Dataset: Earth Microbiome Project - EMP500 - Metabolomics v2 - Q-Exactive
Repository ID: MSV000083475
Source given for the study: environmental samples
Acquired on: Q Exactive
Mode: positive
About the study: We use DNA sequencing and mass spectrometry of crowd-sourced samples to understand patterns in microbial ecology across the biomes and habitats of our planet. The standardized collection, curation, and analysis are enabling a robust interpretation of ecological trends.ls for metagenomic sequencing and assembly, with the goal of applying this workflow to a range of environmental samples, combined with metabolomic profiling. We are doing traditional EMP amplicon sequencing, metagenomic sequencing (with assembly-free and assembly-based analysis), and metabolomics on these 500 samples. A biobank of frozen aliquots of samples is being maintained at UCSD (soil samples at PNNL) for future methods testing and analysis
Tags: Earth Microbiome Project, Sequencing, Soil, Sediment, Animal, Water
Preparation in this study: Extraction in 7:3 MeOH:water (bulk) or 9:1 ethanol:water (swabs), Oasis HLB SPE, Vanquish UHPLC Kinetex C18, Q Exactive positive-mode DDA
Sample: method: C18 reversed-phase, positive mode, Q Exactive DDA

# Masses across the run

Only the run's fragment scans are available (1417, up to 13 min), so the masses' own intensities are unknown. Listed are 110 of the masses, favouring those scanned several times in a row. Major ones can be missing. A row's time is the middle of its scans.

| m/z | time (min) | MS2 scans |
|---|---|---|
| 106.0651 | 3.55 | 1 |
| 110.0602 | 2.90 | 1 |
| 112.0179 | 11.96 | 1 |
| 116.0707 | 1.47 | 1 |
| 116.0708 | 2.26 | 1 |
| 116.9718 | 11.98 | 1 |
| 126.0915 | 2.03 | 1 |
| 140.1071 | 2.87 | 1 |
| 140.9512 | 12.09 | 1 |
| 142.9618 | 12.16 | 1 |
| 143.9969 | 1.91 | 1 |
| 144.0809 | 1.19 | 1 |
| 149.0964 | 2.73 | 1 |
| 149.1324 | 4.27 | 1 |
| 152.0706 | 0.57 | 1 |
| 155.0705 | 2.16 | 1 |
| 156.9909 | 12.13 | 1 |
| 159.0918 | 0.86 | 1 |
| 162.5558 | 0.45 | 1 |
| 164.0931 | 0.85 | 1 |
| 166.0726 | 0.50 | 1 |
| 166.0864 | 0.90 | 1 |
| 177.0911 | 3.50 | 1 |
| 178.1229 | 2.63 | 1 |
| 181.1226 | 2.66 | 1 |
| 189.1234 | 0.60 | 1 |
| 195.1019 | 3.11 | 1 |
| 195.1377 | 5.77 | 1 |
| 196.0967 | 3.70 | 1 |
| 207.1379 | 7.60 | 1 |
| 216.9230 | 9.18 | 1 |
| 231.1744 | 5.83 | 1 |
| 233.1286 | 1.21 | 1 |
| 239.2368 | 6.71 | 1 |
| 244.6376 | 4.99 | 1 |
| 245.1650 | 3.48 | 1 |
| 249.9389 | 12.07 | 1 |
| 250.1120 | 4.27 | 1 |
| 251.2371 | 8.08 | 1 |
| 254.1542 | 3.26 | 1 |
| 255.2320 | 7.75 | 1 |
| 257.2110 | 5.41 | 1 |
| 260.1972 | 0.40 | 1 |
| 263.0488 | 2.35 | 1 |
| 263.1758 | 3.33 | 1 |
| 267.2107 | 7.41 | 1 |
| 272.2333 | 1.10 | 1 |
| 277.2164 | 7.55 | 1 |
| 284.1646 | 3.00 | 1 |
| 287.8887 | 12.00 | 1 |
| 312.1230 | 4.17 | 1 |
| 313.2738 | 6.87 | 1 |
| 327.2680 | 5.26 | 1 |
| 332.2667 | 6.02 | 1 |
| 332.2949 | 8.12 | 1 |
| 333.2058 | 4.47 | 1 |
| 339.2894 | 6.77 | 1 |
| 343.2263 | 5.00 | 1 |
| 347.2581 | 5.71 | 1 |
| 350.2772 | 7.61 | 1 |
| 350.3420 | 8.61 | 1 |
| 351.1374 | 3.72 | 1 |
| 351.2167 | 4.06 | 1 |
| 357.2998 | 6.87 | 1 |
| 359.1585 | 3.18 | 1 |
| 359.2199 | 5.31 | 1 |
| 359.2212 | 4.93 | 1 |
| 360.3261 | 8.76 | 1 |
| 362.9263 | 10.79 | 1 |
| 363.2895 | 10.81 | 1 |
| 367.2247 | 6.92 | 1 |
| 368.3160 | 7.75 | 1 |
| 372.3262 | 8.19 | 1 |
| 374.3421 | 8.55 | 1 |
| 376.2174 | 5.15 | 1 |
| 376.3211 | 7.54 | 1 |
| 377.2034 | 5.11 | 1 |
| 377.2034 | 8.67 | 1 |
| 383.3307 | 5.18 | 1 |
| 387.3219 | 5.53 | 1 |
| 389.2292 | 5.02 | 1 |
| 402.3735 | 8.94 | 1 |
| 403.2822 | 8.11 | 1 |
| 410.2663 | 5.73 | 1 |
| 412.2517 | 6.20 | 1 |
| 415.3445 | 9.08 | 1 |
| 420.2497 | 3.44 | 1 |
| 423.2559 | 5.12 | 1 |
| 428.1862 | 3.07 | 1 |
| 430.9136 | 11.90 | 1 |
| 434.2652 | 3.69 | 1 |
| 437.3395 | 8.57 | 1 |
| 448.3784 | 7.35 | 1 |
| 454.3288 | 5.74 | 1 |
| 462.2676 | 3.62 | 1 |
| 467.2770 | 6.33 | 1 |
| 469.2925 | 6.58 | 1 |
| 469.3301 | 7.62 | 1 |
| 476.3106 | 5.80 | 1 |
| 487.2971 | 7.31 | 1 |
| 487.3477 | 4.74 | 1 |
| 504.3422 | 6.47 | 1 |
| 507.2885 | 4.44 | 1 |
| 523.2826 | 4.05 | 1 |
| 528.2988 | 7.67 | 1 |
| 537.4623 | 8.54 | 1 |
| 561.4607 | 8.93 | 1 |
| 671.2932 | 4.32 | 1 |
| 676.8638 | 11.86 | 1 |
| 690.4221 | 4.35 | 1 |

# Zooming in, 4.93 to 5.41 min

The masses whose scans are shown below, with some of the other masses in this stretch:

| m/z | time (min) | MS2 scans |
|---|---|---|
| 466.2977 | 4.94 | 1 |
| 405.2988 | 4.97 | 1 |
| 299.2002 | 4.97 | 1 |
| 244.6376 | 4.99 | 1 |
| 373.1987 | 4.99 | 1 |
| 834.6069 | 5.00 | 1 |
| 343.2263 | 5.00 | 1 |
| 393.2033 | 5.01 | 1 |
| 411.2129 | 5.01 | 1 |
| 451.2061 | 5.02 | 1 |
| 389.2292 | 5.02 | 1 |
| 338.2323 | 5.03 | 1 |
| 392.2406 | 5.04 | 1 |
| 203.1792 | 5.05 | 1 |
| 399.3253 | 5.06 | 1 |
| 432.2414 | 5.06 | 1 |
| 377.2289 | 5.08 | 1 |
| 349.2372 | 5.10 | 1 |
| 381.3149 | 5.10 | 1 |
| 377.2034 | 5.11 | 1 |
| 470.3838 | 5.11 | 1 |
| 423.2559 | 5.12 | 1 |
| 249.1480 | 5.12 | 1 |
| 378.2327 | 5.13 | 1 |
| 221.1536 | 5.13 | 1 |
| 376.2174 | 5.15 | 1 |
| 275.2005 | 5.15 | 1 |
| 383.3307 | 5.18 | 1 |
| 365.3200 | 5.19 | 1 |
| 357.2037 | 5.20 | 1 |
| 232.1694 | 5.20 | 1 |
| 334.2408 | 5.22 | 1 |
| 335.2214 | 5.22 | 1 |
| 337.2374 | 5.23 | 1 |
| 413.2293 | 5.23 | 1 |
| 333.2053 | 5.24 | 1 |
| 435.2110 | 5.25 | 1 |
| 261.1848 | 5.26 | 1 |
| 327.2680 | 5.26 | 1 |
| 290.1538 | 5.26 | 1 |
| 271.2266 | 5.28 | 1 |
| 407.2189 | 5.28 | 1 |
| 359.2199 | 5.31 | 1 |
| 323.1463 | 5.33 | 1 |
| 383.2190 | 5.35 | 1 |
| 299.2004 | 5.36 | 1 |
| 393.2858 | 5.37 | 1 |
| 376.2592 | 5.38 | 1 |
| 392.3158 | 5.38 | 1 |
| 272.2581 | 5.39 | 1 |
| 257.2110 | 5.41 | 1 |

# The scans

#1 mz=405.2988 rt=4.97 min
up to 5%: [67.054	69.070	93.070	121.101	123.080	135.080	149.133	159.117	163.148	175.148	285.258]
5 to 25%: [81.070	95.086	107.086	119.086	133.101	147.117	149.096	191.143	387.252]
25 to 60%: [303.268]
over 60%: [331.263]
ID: Low-mass fragments fit 149.096 C10H13O+, 147.117 C11H15+, 133.101 C10H13+, 119.086 C9H11+, 107.086 C8H11+, 95.086 C7H11+, 81.070 C6H9+. Tentative formulas, best first: C25H41O4+, score 0.40.

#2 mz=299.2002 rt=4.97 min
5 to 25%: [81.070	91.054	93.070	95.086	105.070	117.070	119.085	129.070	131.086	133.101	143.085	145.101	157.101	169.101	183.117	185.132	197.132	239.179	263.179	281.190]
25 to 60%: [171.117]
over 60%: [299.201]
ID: The ion is C20H27O2+.
Assigned peaks:
- 299.201 C20H27O2+ (precursor)
- 281.190 C20H25O+ loss of H2O
- 263.179 C20H23+ loss of 2 H2O
- 239.179 C18H23+ loss of C2H4O2
- 197.132 C15H17+ loss of C5H10O2
- 185.132 C14H17+ loss of C6H10O2
- 183.117 C14H15+ loss of C6H12O2
- 171.117 C13H15+ loss of C7H12O2
- 169.101 C13H13+ loss of C7H14O2
- 157.101 C12H13+ loss of C8H14O2
- 145.101 C11H13+ loss of C9H14O2
- 143.085 C11H11+ loss of C9H16O2
- 133.101 C10H13+ loss of C10H14O2
- 131.086 C10H11+ loss of C10H16O2
- 129.070 C10H9+ loss of C10H18O2
- 119.085 C9H11+ loss of C11H16O2
- 117.070 C9H9+ loss of C11H18O2
- 105.070 C8H9+ loss of C12H18O2
- 95.086 C7H11+
- 93.070 C7H9+
- 91.054 C7H7+
- 81.070 C6H9+

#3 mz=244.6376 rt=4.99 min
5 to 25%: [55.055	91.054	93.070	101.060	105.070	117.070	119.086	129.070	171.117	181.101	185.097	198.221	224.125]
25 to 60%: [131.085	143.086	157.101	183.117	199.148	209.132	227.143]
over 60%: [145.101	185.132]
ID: No confident match or formula.

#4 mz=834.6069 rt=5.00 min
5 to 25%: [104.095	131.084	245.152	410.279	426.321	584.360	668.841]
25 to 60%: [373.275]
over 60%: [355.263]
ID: The ion is C48H84NO10+.
Assigned peaks:
- 426.321 C24H44NO5+
- 373.275 C24H37O3+
- 355.263 C24H35O2+

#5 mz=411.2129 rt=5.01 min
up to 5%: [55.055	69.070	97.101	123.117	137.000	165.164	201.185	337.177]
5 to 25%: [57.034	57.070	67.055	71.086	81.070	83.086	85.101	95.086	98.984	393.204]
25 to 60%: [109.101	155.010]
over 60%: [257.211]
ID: A weak lead: LPG 12:0, C18H37O9P, [M+H-H2O]+.
Assigned peaks:
- 393.204 C18H34O7P+ loss of H2O
- 257.211 C15H29O3+ loss of C3H7O5P
- 155.010 C3H8O5P+
- 109.101 C8H13+
- 98.984 H4O4P+
- 95.086 C7H11+
- 85.101 C6H13+
- 83.086 C6H11+
- 81.070 C6H9+
- 71.086 C5H11+
- 69.070 C5H9+
- 67.055 C5H7+
- 57.070 C4H9+
- 57.034 C3H5O+

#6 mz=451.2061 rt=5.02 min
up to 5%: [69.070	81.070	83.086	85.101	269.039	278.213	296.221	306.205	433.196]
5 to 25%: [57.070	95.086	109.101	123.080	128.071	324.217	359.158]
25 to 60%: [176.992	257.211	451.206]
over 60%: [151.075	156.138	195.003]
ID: Appears at about the same time as scan 5, and together they fit one molecule, C18H37O9P, as [M+H-H2O]+ there and [M+Na]+ here. Going by this scan only: Low-mass fragments fit 156.138 C9H18NO+, 128.071 C6H10NO2+, 123.080 C8H11O+, 109.101 C8H13+, 95.086 C7H11+, 57.070 C4H9+.

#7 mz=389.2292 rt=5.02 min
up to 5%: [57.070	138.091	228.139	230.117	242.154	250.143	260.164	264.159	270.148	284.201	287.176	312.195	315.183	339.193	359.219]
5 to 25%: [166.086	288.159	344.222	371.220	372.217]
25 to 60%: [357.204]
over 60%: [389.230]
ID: Tentative composition C21H34NaO5+. Another ion of the same compound would help confirm this.

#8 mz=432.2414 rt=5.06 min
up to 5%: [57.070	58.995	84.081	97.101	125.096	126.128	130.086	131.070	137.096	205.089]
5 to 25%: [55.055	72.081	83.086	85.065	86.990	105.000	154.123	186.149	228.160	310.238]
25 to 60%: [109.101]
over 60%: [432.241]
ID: Tentative composition C21H38NO6S+.
Assigned peaks:
- 432.241 C21H38NO6S+ (precursor)
- 310.238 C18H32NO3+ loss of C3H6O3S
- 228.160 C12H22NO3+
- 205.089 C9H17O3S+
- 186.149 C10H20NO2+
- 154.123 C9H16NO+
- 137.096 C9H13O+
- 131.070 C6H11O3+
- 130.086 C6H12NO2+
- 126.128 C8H16N+
- 125.096 C8H13O+
- 109.101 C8H13+
- 105.000 C3H5O2S+
- 97.101 C7H13+
- 86.990 C3H3OS+
- 85.065 C5H9O+
- 84.081 C5H10N+
- 83.086 C6H11+
- 72.081 C4H10N+
- 58.995 C2H3S+
- 57.070 C4H9+
- 55.055 C4H7+

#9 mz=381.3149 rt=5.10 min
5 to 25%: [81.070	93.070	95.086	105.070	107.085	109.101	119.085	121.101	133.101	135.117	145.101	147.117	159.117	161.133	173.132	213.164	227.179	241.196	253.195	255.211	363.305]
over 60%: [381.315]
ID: Level 3: related to the [M+H-H2O]+ ion of 22R-hydroxycholesterol (LMST01010086), CC(C)CCC(O)C(C)C1CCC2C3CC=C4CC(O)CCC4(C)C3CCC12C, with -H4 (-4.0313 Da). Ion formula C27H41O+. The link is tentative.
Assigned peaks:
- 381.315 C27H41O+ (precursor)
- 363.305 C27H39+ loss of H2O
- 255.211 C19H27+ loss of C8H14O
- 253.195 C19H25+ loss of C8H16O
- 241.196 C18H25+ loss of C9H16O
- 227.179 C17H23+ loss of C10H18O
- 213.164 C16H21+ loss of C11H20O
- 173.132 C13H17+
- 161.133 C12H17+
- 159.117 C12H15+
- 147.117 C11H15+
- 145.101 C11H13+
- 135.117 C10H15+
- 133.101 C10H13+
- 121.101 C9H13+
- 119.085 C9H11+
- 109.101 C8H13+
- 107.085 C8H11+
- 105.070 C8H9+
- 95.086 C7H11+
- 93.070 C7H9+
- 81.070 C6H9+

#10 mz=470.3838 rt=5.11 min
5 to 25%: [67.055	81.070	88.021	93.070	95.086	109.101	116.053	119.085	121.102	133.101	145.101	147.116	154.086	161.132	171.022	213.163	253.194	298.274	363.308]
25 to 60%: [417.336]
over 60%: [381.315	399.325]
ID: C27H52NO5+; most likely C27H48O5 as [M+NH4]+. No structure assigned.
Structure candidates for C27H48O5 [M+NH4]+, most likely first:
- 5beta-Bufol, CC(CCCC(C)(O)CO)C1CCC2C3C(O)CC4CC(O)CCC4(C)C3CC(O)C12C, p=0.14
- 5b-Cholestane-3a,7a,12a,24,25-pentol, CC(CCC(O)C(C)(C)O)C1CCC2C3C(O)CC4CC(O)CCC4(C)C3CC(O)C12C, p=0.08
- 5b-Cholestane-3a,7a,12a,23R,25-pentol, CC(CC(O)CC(C)(C)O)C1CCC2C3C(O)CC4CC(O)CCC4(C)C3CC(O)C12C, p=0.05
- 5beta-cholestane-3alpha,7alpha,12alpha,24,26-pentol, CC(CO)C(O)CCC(C)C1CCC2C3C(O)CC4CC(O)CCC4(C)C3CC(O)C12C, p=0.04
- not listed, p=0.69
Assigned peaks:
- 417.336 C27H45O3+ loss of 2 H2O + NH3
- 399.325 C27H43O2+
- 381.315 C27H41O+
- 298.274 C18H36NO2+ loss of C9H16O3
- 253.194 C19H25+
- 213.163 C16H21+
- 161.132 C12H17+
- 154.086 C8H12NO2+
- 147.116 C11H15+
- 145.101 C11H13+
- 133.101 C10H13+
- 121.102 C9H13+
- 119.085 C9H11+
- 109.101 C8H13+
- 95.086 C7H11+
- 93.070 C7H9+
- 81.070 C6H9+
- 67.055 C5H7+

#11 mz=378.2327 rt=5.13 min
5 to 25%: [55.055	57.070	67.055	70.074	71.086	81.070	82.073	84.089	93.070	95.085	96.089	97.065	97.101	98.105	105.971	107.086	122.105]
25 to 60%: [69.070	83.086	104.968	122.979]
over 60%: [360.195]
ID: Low-mass fragments fit 107.086 C8H11+, 97.101 C7H13+, 97.065 C6H9O+, 95.085 C7H11+, 93.070 C7H9+, 83.086 C6H11+, 81.070 C6H9+, 71.086 C5H11+, 69.070 C5H9+, 67.055 C5H7+, 57.070 C4H9+, 55.055 C4H7+.

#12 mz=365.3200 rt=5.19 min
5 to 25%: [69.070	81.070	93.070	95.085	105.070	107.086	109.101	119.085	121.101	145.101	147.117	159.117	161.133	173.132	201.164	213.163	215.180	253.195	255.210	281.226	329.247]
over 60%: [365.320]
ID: The ion is C27H41+.
Assigned peaks:
- 365.320 C27H41+ (precursor)
- 281.226 C21H29+ loss of C6H12
- 255.210 C19H27+ loss of C8H14
- 253.195 C19H25+ loss of C8H16
- 215.180 C16H23+ loss of C11H18
- 213.163 C16H21+ loss of C11H20
- 201.164 C15H21+ loss of C12H20
- 173.132 C13H17+ loss of C14H24
- 161.133 C12H17+
- 159.117 C12H15+
- 147.117 C11H15+
- 145.101 C11H13+
- 121.101 C9H13+
- 119.085 C9H11+
- 109.101 C8H13+
- 107.086 C8H11+
- 105.070 C8H9+
- 95.085 C7H11+
- 93.070 C7H9+
- 81.070 C6H9+
- 69.070 C5H9+

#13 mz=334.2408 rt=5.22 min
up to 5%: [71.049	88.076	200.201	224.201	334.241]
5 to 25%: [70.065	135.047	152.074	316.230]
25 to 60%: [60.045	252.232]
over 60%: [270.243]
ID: C17H36NO3S+; most likely C17H35NO3S as [M+H]+. No structure assigned.
Structure candidates for C17H35NO3S [M+H]+, most likely first:
- CCCCCCCCCCCC(=O)NC(CO)CCS(C)=O (in silico), p=0.19
- not listed, p=0.81
Assigned peaks:
- 334.241 C17H36NO3S+ (precursor)
- 316.230 C17H34NO2S+ loss of H2O
- 270.243 C16H32NO2+ loss of CH4OS
- 252.232 C16H30NO+
- 152.074 C5H14NO2S+ loss of C12H22O
- 135.047 C5H11O2S+ loss of C12H25NO
- 70.065 C4H8N+
- 60.045 C2H6NO+

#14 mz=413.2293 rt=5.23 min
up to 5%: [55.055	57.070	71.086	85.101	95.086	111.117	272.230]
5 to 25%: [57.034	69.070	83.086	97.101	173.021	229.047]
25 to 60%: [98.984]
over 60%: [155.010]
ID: A weak lead: LPG O-12:1, C18H37O8P, [M+H]+.
Assigned peaks:
- 229.047 C6H14O7P+ loss of C12H24O
- 173.021 C3H10O6P+
- 155.010 C3H8O5P+
- 111.117 C8H15+
- 98.984 H4O4P+
- 97.101 C7H13+
- 83.086 C6H11+
- 69.070 C5H9+
- 57.034 C3H5O+

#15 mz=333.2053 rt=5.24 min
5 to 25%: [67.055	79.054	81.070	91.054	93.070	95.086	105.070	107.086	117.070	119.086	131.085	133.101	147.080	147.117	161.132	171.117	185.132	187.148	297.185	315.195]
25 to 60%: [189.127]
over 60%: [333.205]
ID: The ion is C20H29O4+.
Structure candidates for C20H30O5 [M+H-H2O]+, most likely first:
- PGI3, CCC=CCC(O)C=CC1C(O)CC2OC(=CCCCC(=O)O)CC21, p=0.10
- not listed, p=0.90
Assigned peaks:
- 333.205 C20H29O4+ (precursor)
- 315.195 C20H27O3+ loss of H2O
- 297.185 C20H25O2+ loss of 2 H2O
- 189.127 C13H17O+ loss of C7H12O3
- 187.148 C14H19+ loss of C6H10O4
- 185.132 C14H17+ loss of C6H12O4
- 171.117 C13H15+ loss of C7H14O4
- 161.132 C12H17+ loss of C8H12O4
- 147.117 C11H15+ loss of C9H14O4
- 147.080 C10H11O+ loss of C10H18O3
- 133.101 C10H13+
- 131.085 C10H11+
- 119.086 C9H11+
- 117.070 C9H9+
- 107.086 C8H11+
- 105.070 C8H9+
- 95.086 C7H11+
- 93.070 C7H9+
- 91.054 C7H7+
- 81.070 C6H9+
- 79.054 C6H7+
- 67.055 C5H7+

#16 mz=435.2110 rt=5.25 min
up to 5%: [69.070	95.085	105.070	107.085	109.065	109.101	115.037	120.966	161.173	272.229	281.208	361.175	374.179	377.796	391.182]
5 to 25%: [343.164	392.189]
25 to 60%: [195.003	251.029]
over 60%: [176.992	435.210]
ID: Elutes with scan 14, and the two masses fit one molecule, C18H37O8P, as [M+H]+ there and [M+Na]+ here. A weak lead: LPG O-12:1, C18H37O8P, [M+Na]+. Another ion of the same compound would help confirm this.
Assigned peaks:
- 435.210 C18H37NaO8P+ (precursor)
- 343.164 C15H29NaO5P+ loss of C3H8O3
- 281.208 C15H30NaO3+ loss of C3H7O5P
- 251.029 C6H13NaO7P+ loss of C12H24O
- 195.003 C3H9NaO6P+
- 176.992 C3H7NaO5P+
- 109.065 C7H9O+
- 69.070 C5H9+

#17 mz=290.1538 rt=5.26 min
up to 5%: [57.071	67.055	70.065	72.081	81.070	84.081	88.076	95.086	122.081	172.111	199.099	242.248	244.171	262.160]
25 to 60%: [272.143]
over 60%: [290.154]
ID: Tentative composition C20H20NO+.
Assigned peaks:
- 290.154 C20H20NO+ (precursor)
- 272.143 C20H18N+ loss of H2O
- 172.111 C12H14N+ loss of C8H6O
- 95.086 C7H11+ loss of C13H9NO
- 88.076 C4H10NO+
- 84.081 C5H10N+
- 81.070 C6H9+
- 70.065 C4H8N+
- 67.055 C5H7+

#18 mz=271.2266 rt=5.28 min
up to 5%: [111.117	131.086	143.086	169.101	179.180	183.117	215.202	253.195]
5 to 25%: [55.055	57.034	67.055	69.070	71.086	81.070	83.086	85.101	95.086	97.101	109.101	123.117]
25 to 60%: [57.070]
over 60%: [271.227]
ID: The ion is C16H31O3+.
Assigned peaks:
- 271.227 C16H31O3+ (precursor)
- 215.202 C13H27O2+ loss of C3H4O
- 179.180 C13H23+ loss of C3H8O3
- 131.086 C10H11+
- 123.117 C9H15+ loss of C7H16O3
- 111.117 C8H15+ loss of C8H16O3
- 109.101 C8H13+ loss of C8H18O3
- 97.101 C7H13+ loss of C9H18O3
- 95.086 C7H11+ loss of C9H20O3
- 85.101 C6H13+ loss of C10H18O3
- 83.086 C6H11+ loss of C10H20O3
- 81.070 C6H9+ loss of C10H22O3
- 71.086 C5H11+
- 69.070 C5H9+
- 67.055 C5H7+
- 57.070 C4H9+
- 57.034 C3H5O+
- 55.055 C4H7+

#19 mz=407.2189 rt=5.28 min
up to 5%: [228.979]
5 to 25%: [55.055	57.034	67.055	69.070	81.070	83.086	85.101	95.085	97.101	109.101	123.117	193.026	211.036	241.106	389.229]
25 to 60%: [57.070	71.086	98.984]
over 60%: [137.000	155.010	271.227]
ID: A weak lead: LPG 13:0, C19H39O9P, [M+H-2H2O]+.
Assigned peaks:
- 271.227 C16H31O3+ loss of C3H5O4P
- 211.036 C6H12O6P+ loss of C13H24O
- 193.026 C6H10O5P+
- 155.010 C3H8O5P+
- 137.000 C3H6O4P+
- 123.117 C9H15+
- 109.101 C8H13+
- 98.984 H4O4P+
- 97.101 C7H13+
- 95.085 C7H11+
- 85.101 C6H13+
- 83.086 C6H11+
- 81.070 C6H9+
- 71.086 C5H11+
- 69.070 C5H9+
- 67.055 C5H7+
- 57.070 C4H9+
- 57.034 C3H5O+
- 55.055 C4H7+

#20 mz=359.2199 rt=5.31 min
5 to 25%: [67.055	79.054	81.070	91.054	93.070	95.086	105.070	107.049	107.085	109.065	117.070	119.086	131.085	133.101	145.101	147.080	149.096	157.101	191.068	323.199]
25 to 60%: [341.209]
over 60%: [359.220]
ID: The ion is C20H32NaO4+. Another ion of the same compound would help confirm this.
Assigned peaks:
- 359.220 C20H32NaO4+ (precursor)
- 341.209 C20H30NaO3+ loss of H2O
- 191.068 C9H12NaO3+ loss of C11H20O
- 157.101 C12H13+
- 149.096 C10H13O+
- 147.080 C10H11O+
- 145.101 C11H13+
- 133.101 C10H13+
- 131.085 C10H11+
- 119.086 C9H11+
- 117.070 C9H9+
- 109.065 C7H9O+
- 107.085 C8H11+
- 107.049 C7H7O+
- 105.070 C8H9+
- 95.086 C7H11+
- 93.070 C7H9+
- 91.054 C7H7+
- 81.070 C6H9+
- 79.054 C6H7+
- 67.055 C5H7+

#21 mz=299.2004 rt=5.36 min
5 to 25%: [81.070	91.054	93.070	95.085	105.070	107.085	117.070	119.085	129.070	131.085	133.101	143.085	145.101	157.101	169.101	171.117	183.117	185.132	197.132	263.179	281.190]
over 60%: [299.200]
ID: The ion is C20H27O2+.
Assigned peaks:
- 299.200 C20H27O2+ (precursor)
- 281.190 C20H25O+ loss of H2O
- 263.179 C20H23+ loss of 2 H2O
- 197.132 C15H17+ loss of C5H10O2
- 185.132 C14H17+ loss of C6H10O2
- 183.117 C14H15+ loss of C6H12O2
- 171.117 C13H15+ loss of C7H12O2
- 169.101 C13H13+ loss of C7H14O2
- 157.101 C12H13+ loss of C8H14O2
- 145.101 C11H13+ loss of C9H14O2
- 143.085 C11H11+ loss of C9H16O2
- 133.101 C10H13+ loss of C10H14O2
- 131.085 C10H11+ loss of C10H16O2
- 129.070 C10H9+ loss of C10H18O2
- 119.085 C9H11+ loss of C11H16O2
- 117.070 C9H9+ loss of C11H18O2
- 107.085 C8H11+ loss of C12H16O2
- 105.070 C8H9+ loss of C12H18O2
- 95.085 C7H11+
- 93.070 C7H9+
- 91.054 C7H7+
- 81.070 C6H9+

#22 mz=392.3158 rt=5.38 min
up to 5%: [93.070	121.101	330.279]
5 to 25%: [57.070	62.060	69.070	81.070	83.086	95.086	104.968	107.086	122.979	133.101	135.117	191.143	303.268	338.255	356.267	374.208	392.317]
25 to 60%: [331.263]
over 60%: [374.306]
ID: C24H42NO3+; most likely C24H41NO3 as [M+H]+. No structure assigned.
Structure candidates for C24H41NO3 [M+H]+, most likely first:
- CCCCCc1oc(C=CCCCCCCCCC(=O)NCCO)c(C)c1C (in silico), p=0.13
- not listed, p=0.87
Assigned peaks:
- 392.317 C24H42NO3+ (precursor)
- 374.306 C24H40NO2+ loss of H2O
- 331.263 C22H35O2+ loss of C2H7NO
- 330.279 C22H36NO+ loss of C2H6O2
- 303.268 C21H35O+ loss of C3H7NO2
- 191.143 C13H19O+
- 135.117 C10H15+
- 133.101 C10H13+
- 121.101 C9H13+
- 107.086 C8H11+
- 95.086 C7H11+
- 93.070 C7H9+
- 83.086 C6H11+
- 81.070 C6H9+
- 69.070 C5H9+
- 62.060 C2H8NO+
- 57.070 C4H9+

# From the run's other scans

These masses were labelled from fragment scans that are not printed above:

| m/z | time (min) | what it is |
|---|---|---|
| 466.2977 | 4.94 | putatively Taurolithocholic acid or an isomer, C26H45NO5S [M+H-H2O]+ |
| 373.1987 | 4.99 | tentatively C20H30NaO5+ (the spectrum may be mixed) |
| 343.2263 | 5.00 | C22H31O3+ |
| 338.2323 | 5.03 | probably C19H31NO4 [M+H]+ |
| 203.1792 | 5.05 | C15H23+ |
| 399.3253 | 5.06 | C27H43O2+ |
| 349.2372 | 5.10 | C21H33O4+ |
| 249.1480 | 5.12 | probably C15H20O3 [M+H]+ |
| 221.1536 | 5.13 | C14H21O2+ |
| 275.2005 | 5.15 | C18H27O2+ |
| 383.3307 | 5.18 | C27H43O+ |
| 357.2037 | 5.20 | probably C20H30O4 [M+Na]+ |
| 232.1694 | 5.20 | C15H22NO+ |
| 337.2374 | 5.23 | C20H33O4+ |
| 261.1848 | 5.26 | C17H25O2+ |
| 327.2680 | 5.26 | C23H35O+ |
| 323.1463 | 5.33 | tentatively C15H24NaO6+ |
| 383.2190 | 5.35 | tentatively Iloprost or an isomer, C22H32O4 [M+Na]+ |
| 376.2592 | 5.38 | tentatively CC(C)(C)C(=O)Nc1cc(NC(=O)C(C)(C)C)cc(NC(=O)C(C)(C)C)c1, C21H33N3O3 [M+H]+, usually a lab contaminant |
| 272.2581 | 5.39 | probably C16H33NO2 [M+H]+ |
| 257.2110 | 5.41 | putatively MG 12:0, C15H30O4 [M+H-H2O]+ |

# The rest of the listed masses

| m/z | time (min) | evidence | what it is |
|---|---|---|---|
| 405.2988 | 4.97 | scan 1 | unknown |
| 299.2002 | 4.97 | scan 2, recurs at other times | C20H27O2+ (perhaps background, or a peak's tail) |
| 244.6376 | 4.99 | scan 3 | unknown |
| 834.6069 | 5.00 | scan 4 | C48H84NO10+ |
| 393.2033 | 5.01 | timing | probably [M+H-2H2O]+ of the molecule that gives 411.2129 (tentatively LPG 12:0) |
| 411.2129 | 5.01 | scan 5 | tentatively LPG 12:0, C18H37O9P [M+H-H2O]+ |
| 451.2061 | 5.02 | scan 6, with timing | probably [M+Na]+ of the molecule that gives 411.2129 (tentatively LPG 12:0) |
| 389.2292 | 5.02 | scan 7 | tentatively C21H34NaO5+ |
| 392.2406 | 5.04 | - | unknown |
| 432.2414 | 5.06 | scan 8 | tentatively C21H38NO6S+ |
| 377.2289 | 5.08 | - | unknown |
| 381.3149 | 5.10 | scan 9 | C27H41O+ |
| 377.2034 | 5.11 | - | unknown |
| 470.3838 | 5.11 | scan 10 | probably C27H48O5 [M+NH4]+ |
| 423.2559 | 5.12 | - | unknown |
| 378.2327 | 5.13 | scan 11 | unknown |
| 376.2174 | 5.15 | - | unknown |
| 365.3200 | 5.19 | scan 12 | C27H41+ |
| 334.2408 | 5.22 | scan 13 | probably C17H35NO3S [M+H]+ |
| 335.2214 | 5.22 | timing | probably [M+H]+ of the molecule that gives 357.2037 (C20H30O4) |
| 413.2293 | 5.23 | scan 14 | tentatively LPG O-12:1, C18H37O8P [M+H]+ |
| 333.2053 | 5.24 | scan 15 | C20H29O4+ |
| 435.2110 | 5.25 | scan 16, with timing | probably [M+Na]+ of the molecule that gives 413.2293 (tentatively LPG O-12:1) |
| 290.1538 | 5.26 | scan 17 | tentatively C20H20NO+ |
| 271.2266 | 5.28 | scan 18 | C16H31O3+ |
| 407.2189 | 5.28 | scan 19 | tentatively LPG 13:0, C19H39O9P [M+H-2H2O]+, often an added standard |
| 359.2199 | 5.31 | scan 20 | probably C20H32NaO4+ |
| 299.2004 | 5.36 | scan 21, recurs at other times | C20H27O2+ (perhaps background, or a peak's tail) |
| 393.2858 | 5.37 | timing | probably [M+NH4]+ of the molecule that gives 376.2592 (C21H33N3O3), usually a lab contaminant |
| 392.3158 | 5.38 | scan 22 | probably C24H41NO3 [M+H]+ |

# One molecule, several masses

- At 5.01 min, 3 masses probably come from one molecule, tentatively LPG 12:0 (C18H37O9P): 411.2129 [M+H-H2O]+, 451.2061 [M+Na]+ and 393.2033 [M+H-2H2O]+.
- At 5.20 min, 2 masses probably come from one molecule, C20H30O4: 357.2037 [M+Na]+ and 335.2214 [M+H]+.
- At 5.23 min, 2 masses probably come from one molecule, tentatively LPG O-12:1 (C18H37O8P): 413.2293 [M+H]+ and 435.2110 [M+Na]+.
- At 5.38 min, 2 masses probably come from one molecule, tentatively CC(C)(C)C(=O)Nc1cc(NC(=O)C(C)(C)C)cc(NC(=O)C(C)(C)C)c1 (C21H33N3O3), usually a lab contaminant: 376.2592 [M+H]+ and 393.2858 [M+NH4]+.